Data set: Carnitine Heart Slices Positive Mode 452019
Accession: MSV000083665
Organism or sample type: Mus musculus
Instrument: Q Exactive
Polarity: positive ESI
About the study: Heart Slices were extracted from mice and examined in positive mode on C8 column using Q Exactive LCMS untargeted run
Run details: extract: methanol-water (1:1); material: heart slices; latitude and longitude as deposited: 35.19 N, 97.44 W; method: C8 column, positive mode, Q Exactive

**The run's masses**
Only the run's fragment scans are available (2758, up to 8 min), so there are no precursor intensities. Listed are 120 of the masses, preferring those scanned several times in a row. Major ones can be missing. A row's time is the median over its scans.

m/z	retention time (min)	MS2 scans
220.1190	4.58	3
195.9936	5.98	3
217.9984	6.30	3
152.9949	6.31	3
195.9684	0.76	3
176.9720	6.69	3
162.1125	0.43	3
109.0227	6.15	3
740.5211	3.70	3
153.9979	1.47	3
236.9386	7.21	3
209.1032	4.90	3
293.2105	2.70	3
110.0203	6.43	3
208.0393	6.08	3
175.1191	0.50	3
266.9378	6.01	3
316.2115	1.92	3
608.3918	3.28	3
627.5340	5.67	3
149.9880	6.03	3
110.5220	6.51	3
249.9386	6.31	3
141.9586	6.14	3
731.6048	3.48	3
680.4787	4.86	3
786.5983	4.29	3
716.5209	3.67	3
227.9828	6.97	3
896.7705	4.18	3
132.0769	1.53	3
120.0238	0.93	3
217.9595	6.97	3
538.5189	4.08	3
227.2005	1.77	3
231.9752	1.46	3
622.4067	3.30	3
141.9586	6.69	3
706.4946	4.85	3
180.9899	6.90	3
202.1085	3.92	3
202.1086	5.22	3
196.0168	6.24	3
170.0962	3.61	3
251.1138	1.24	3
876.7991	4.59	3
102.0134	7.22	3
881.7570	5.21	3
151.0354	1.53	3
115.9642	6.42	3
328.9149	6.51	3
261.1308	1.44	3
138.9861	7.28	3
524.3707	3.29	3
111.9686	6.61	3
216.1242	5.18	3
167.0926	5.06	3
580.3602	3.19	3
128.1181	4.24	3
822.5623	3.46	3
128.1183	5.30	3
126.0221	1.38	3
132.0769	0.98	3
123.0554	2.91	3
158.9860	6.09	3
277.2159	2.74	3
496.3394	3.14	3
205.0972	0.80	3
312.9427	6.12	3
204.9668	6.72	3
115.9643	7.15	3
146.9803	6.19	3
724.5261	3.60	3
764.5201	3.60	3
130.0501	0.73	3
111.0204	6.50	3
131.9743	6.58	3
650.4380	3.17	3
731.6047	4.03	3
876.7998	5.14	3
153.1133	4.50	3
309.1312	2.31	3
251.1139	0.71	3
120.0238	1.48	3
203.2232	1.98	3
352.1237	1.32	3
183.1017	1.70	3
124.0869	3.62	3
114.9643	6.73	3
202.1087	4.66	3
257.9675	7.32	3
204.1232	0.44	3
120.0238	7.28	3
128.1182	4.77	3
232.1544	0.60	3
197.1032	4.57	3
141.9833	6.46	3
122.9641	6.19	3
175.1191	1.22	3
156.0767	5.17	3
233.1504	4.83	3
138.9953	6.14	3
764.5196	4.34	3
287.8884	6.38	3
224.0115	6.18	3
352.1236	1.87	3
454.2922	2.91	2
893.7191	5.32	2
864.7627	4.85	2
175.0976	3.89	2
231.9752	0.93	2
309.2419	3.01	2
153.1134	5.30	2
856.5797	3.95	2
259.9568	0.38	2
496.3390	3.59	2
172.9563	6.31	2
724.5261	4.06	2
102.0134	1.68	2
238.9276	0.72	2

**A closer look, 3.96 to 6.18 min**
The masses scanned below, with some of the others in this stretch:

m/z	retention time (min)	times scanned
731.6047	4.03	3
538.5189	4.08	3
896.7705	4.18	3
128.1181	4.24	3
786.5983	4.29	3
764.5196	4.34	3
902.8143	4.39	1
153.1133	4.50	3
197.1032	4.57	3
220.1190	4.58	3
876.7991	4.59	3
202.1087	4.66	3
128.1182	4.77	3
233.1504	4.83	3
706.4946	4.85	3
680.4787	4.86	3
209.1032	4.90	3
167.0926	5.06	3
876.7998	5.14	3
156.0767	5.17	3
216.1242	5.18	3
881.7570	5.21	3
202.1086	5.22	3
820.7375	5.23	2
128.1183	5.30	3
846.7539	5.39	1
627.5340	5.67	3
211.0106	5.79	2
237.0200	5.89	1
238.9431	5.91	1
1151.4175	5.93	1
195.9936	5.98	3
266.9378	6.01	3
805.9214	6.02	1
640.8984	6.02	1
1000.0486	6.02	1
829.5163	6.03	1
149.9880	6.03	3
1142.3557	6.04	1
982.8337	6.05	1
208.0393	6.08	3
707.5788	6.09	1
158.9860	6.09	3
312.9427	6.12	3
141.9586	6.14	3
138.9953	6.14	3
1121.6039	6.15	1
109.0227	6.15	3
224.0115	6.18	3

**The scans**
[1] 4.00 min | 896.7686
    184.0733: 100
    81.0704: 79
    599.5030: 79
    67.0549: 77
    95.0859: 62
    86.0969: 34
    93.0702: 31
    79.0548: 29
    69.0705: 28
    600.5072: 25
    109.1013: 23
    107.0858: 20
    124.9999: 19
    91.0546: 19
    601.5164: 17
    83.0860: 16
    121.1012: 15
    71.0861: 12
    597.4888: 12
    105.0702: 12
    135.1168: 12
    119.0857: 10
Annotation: Level 4: C57H102NO6+.
Assigned peaks: 67.0549 C5H7+; 69.0705 C5H9+; 71.0861 C5H11+; 79.0548 C6H7+; 81.0704 C6H9+; 83.0860 C6H11+; 86.0969 C5H12N+; 91.0546 C7H7+; 93.0702 C7H9+; 95.0859 C7H11+; 105.0702 C8H9+; 107.0858 C8H11+; 109.1013 C8H13+; 119.0857 C9H11+; 121.1012 C9H13+; 135.1168 C10H15+; 597.4888 C39H65O4+; 599.5030 C39H67O4+

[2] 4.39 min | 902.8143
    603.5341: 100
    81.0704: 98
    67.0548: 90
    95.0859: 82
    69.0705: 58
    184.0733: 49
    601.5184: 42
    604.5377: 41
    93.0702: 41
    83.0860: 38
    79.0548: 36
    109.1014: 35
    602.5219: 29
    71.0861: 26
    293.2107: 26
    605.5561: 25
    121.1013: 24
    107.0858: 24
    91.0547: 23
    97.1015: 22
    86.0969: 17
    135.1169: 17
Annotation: The ion is best explained as C57H108NO6+.
Assigned peaks: 67.0548 C5H7+; 69.0705 C5H9+; 71.0861 C5H11+; 79.0548 C6H7+; 81.0704 C6H9+; 83.0860 C6H11+; 86.0969 C5H12N+; 91.0547 C7H7+; 93.0702 C7H9+; 95.0859 C7H11+; 97.1015 C7H13+; 107.0858 C8H11+; 109.1014 C8H13+; 121.1013 C9H13+; 135.1169 C10H15+; 293.2107 C18H29O3+; 601.5184 C39H69O4+; 603.5341 C39H71O4+

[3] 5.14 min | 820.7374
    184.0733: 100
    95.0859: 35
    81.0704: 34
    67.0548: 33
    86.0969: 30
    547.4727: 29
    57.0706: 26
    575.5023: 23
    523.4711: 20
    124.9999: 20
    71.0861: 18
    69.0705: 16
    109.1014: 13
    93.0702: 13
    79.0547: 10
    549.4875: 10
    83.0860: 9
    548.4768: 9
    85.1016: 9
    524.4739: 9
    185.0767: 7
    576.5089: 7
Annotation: Level 4: C51H98NO6+.
Assigned peaks: 57.0706 C4H9+; 67.0548 C5H7+; 69.0705 C5H9+; 71.0861 C5H11+; 79.0547 C6H7+; 81.0704 C6H9+; 83.0860 C6H11+; 85.1016 C6H13+; 86.0969 C5H12N+; 93.0702 C7H9+; 95.0859 C7H11+; 109.1014 C8H13+; 547.4727 C35H63O4+; 549.4875 C35H65O4+

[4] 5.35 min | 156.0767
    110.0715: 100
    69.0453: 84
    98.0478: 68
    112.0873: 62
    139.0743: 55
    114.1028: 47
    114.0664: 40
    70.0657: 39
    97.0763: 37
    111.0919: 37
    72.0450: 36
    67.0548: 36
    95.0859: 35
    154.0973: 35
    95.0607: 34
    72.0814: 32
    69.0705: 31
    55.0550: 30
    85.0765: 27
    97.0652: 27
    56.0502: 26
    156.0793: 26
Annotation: C6H10N3O2+; most likely C6H9N3O2 as [M+H]+. No structure assigned.
Assigned peaks: 55.0550 C4H7+; 56.0502 C3H6N+; 67.0548 C5H7+; 69.0453 C3H5N2+; 69.0705 C5H9+; 70.0657 C4H8N+; 72.0450 C3H6NO+; 72.0814 C4H10N+; 85.0765 C4H9N2+; 95.0607 C5H7N2+; 97.0763 C5H9N2+; 110.0715 C5H8N3+; 112.0873 C5H10N3+; 114.0664 C4H8N3O+; 139.0743 C6H9N3O+•

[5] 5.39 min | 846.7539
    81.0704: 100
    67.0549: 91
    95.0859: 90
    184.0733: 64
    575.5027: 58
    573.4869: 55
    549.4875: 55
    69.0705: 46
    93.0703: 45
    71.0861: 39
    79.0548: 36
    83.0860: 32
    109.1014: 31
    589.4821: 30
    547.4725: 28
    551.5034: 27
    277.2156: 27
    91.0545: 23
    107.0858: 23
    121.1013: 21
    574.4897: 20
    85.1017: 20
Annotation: The ion is best explained as C53H100NO6+.
Assigned peaks: 67.0549 C5H7+; 69.0705 C5H9+; 71.0861 C5H11+; 79.0548 C6H7+; 81.0704 C6H9+; 83.0860 C6H11+; 85.1017 C6H13+; 91.0545 C7H7+; 93.0703 C7H9+; 95.0859 C7H11+; 107.0858 C8H11+; 109.1014 C8H13+; 121.1013 C9H13+; 547.4725 C35H63O4+; 549.4875 C35H65O4+; 551.5034 C35H67O4+; 573.4869 C37H65O4+; 575.5027 C37H67O4+; 589.4821 C37H65O5+

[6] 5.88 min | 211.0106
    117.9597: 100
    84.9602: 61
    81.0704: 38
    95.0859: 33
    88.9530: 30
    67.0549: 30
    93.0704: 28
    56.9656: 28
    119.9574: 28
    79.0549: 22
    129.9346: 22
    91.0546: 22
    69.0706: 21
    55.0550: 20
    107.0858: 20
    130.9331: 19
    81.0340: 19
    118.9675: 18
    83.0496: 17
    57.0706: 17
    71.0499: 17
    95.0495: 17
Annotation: Reads as inorganic or metal-containing ion.

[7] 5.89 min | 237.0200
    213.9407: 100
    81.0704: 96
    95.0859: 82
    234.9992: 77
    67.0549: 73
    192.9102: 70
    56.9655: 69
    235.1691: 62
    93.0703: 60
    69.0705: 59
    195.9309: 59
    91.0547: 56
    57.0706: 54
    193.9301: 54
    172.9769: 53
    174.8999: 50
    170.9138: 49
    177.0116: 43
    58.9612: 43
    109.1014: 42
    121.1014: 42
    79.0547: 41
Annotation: Reads as inorganic or metal-containing ion. A better scan would help confirm this.

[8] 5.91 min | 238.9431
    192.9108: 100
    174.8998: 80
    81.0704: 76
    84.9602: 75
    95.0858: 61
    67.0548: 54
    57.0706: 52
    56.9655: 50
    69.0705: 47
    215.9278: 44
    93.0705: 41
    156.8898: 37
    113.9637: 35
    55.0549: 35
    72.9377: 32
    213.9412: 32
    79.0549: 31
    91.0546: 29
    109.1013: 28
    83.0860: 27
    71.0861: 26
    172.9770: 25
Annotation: No confident formula. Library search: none.

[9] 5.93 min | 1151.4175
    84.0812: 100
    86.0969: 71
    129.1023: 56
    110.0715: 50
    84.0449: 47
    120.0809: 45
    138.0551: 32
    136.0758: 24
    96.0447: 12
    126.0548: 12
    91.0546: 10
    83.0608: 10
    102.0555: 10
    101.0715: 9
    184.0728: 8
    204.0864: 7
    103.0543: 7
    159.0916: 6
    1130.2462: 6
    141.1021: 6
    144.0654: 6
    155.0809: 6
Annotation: Fragments with one fitting formula: 159.0916 C10H11N2+, 144.0654 C6H10NO3+, 120.0809 C8H10N+, 110.0715 C5H8N3+, 103.0543 C8H7+, 102.0555 C4H8NO2+, 101.0715 C4H9N2O+, 96.0447 C5H6NO+, 91.0546 C7H7+, 86.0969 C5H12N+, 84.0812 C5H10N+, 84.0449 C4H6NO+, 83.0608 C4H7N2+. Often a marker: 120.0809 (phenylalanine immonium), 110.0715 (histidine immonium), 84.0812 (lysine or pipecolate immonium); isomers are possible. No confident formula. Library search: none.

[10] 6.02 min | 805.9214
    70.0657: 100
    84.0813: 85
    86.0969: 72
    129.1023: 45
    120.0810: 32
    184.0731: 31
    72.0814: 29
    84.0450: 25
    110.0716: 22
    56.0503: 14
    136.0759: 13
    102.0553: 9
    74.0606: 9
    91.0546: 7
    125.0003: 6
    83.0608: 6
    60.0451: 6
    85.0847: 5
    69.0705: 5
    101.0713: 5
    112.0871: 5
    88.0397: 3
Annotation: Fragments with one fitting formula: 136.0759 C8H10NO+, 120.0810 C8H10N+, 110.0716 C5H8N3+, 102.0553 C4H8NO2+, 101.0713 C4H9N2O+, 91.0546 C7H7+, 86.0969 C5H12N+, 84.0813 C5H10N+, 84.0450 C4H6NO+, 83.0608 C4H7N2+, 74.0606 C3H8NO+, 72.0814 C4H10N+, 70.0657 C4H8N+, 69.0705 C5H9+, 60.0451 C2H6NO+, 56.0503 C3H6N+. Often a marker: 120.0810 (phenylalanine immonium), 110.0716 (histidine immonium), 84.0813 (lysine or pipecolate immonium); isomers are possible. No confident formula. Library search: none.

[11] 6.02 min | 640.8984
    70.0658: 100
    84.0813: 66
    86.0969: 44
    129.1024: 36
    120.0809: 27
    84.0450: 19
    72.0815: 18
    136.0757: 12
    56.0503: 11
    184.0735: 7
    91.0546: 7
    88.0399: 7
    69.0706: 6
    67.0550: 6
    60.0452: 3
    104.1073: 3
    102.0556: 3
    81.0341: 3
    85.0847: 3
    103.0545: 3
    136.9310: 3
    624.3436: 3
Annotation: Fragments with one fitting formula: 120.0809 C8H10N+, 91.0546 C7H7+, 88.0399 C3H6NO2+, 86.0969 C5H12N+, 84.0813 C5H10N+, 84.0450 C4H6NO+, 72.0815 C4H10N+, 70.0658 C4H8N+, 69.0706 C5H9+, 67.0550 C5H7+, 56.0503 C3H6N+. Often a marker: 120.0809 (phenylalanine immonium), 84.0813 (lysine or pipecolate immonium), 84.0450 (glutamate or glutamine fragment); isomers are possible. No confident formula. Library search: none.

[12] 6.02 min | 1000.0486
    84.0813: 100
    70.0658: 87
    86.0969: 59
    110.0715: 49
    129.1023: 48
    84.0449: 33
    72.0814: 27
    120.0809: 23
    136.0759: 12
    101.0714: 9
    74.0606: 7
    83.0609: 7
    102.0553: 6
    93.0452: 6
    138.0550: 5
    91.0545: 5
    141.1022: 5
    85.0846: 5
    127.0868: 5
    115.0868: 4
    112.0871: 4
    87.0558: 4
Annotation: Fragments with one fitting formula: 136.0759 C8H10NO+, 120.0809 C8H10N+, 110.0715 C5H8N3+, 102.0553 C4H8NO2+, 101.0714 C4H9N2O+, 93.0452 C5H5N2+, 91.0545 C7H7+, 86.0969 C5H12N+, 84.0813 C5H10N+, 84.0449 C4H6NO+, 83.0609 C4H7N2+, 74.0606 C3H8NO+, 72.0814 C4H10N+, 70.0658 C4H8N+. Often a marker: 120.0809 (phenylalanine immonium), 110.0715 (histidine immonium), 84.0813 (lysine or pipecolate immonium); isomers are possible. No confident formula. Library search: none.

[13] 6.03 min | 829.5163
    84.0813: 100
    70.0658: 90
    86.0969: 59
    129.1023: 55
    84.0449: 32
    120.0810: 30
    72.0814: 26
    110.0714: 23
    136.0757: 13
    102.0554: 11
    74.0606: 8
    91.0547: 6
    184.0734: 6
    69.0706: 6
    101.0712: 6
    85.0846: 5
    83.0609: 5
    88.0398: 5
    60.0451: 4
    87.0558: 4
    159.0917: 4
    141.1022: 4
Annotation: Fragments with one fitting formula: 120.0810 C8H10N+, 110.0714 C5H8N3+, 102.0554 C4H8NO2+, 101.0712 C4H9N2O+, 91.0547 C7H7+, 86.0969 C5H12N+, 84.0813 C5H10N+, 84.0449 C4H6NO+, 83.0609 C4H7N2+, 74.0606 C3H8NO+, 72.0814 C4H10N+, 70.0658 C4H8N+, 69.0706 C5H9+. Often a marker: 120.0810 (phenylalanine immonium), 110.0714 (histidine immonium), 84.0813 (lysine or pipecolate immonium); isomers are possible. No confident formula. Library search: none.

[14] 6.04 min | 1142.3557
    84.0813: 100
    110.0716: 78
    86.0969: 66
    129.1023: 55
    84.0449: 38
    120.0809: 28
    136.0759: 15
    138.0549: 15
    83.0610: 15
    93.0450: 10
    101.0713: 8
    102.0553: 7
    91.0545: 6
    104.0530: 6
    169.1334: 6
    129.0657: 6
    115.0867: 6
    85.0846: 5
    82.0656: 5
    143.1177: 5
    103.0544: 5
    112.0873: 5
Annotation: Fragments with one fitting formula: 136.0759 C8H10NO+, 129.0657 C5H9N2O2+, 120.0809 C8H10N+, 115.0867 C5H11N2O+, 110.0716 C5H8N3+, 103.0544 C8H7+, 102.0553 C4H8NO2+, 101.0713 C4H9N2O+, 93.0450 C5H5N2+, 91.0545 C7H7+, 86.0969 C5H12N+, 84.0813 C5H10N+, 84.0449 C4H6NO+, 83.0610 C4H7N2+, 82.0656 C5H8N+. Often a marker: 136.0759 (tyrosine immonium), 120.0809 (phenylalanine immonium), 110.0716 (histidine immonium); isomers are possible. No confident formula. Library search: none.

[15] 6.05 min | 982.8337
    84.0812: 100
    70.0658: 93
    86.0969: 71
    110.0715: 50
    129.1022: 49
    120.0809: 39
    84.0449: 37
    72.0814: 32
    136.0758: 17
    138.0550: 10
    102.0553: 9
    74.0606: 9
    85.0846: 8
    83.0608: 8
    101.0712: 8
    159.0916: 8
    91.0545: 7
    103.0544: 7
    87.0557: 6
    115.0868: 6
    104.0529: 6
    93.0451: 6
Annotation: Fragments with one fitting formula: 159.0916 C10H11N2+, 120.0809 C8H10N+, 115.0868 C5H11N2O+, 110.0715 C5H8N3+, 103.0544 C8H7+, 102.0553 C4H8NO2+, 101.0712 C4H9N2O+, 93.0451 C5H5N2+, 91.0545 C7H7+, 87.0557 C3H7N2O+, 86.0969 C5H12N+, 84.0812 C5H10N+, 84.0449 C4H6NO+, 83.0608 C4H7N2+, 74.0606 C3H8NO+, 72.0814 C4H10N+, 70.0658 C4H8N+. Often a marker: 120.0809 (phenylalanine immonium), 110.0715 (histidine immonium), 84.0812 (lysine or pipecolate immonium); isomers are possible. No confident formula. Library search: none.

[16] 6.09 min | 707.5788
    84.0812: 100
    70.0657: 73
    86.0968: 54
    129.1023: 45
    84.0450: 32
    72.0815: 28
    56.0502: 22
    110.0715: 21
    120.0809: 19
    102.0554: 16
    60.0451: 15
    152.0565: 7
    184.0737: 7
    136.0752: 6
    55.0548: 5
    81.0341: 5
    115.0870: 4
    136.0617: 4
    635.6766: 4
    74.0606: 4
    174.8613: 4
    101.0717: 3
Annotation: Fragments with one fitting formula: 120.0809 C8H10N+, 110.0715 C5H8N3+, 102.0554 C4H8NO2+, 86.0968 C5H12N+, 84.0812 C5H10N+, 84.0450 C4H6NO+, 72.0815 C4H10N+, 70.0657 C4H8N+, 60.0451 C2H6NO+, 56.0502 C3H6N+. Often a marker: 120.0809 (phenylalanine immonium), 110.0715 (histidine immonium), 84.0812 (lysine or pipecolate immonium); isomers are possible. No confident formula. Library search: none.

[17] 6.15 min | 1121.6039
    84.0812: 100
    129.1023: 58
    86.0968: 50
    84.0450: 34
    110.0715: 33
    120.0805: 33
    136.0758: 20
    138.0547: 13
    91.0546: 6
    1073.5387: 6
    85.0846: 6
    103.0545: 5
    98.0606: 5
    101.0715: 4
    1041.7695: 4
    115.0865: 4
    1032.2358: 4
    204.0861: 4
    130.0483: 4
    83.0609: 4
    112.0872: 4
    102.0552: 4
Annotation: Fragments with one fitting formula: 120.0805 C8H10N+, 110.0715 C5H8N3+, 91.0546 C7H7+, 86.0968 C5H12N+, 84.0812 C5H10N+, 84.0450 C4H6NO+. Often a marker: 120.0805 (phenylalanine immonium), 110.0715 (histidine immonium), 86.0968 (leucine or isoleucine immonium); isomers are possible. No confident formula. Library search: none.

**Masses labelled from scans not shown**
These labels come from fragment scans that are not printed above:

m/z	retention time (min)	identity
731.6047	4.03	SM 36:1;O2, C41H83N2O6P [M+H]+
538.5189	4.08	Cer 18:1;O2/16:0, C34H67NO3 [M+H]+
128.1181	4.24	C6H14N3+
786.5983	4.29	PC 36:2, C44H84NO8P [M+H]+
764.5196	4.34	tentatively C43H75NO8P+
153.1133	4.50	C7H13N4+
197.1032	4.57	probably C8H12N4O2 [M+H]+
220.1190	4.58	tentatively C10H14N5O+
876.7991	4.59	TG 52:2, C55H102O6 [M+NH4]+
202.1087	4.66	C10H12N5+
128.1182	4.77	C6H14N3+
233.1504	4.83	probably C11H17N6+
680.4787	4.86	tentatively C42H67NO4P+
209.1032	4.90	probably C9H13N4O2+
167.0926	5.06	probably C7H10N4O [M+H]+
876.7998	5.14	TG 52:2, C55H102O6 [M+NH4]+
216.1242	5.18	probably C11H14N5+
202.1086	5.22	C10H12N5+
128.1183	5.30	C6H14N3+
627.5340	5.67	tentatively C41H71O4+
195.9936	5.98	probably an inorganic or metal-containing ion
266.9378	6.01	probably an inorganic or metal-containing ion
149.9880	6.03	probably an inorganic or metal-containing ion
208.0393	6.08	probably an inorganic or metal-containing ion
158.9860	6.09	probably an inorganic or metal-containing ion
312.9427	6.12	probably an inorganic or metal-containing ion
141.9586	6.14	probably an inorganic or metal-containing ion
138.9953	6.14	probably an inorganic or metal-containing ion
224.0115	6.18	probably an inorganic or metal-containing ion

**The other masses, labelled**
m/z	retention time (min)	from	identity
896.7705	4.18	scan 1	C57H102NO6+
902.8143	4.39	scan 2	C57H108NO6+
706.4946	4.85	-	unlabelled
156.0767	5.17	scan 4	probably C6H9N3O2 [M+H]+
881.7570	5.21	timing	probably [M+Na]+ of the molecule that gives 876.7998 (TG 52:2)
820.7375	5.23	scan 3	C51H98NO6+
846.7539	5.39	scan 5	C53H100NO6+
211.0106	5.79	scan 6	probably an inorganic or metal-containing ion
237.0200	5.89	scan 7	probably an inorganic or metal-containing ion
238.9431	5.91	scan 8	unlabelled
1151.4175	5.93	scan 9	unlabelled
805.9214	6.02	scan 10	unlabelled
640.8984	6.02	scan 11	unlabelled
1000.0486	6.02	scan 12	unlabelled
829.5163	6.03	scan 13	unlabelled
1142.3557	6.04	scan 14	unlabelled
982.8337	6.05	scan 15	unlabelled
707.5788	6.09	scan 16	unlabelled
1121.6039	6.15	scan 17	unlabelled
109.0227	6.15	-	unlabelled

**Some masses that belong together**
- At 5.14 min, 2 masses probably come from one molecule, TG 52:2 (C55H102O6): 876.7998 [M+NH4]+ and 881.7570 [M+Na]+.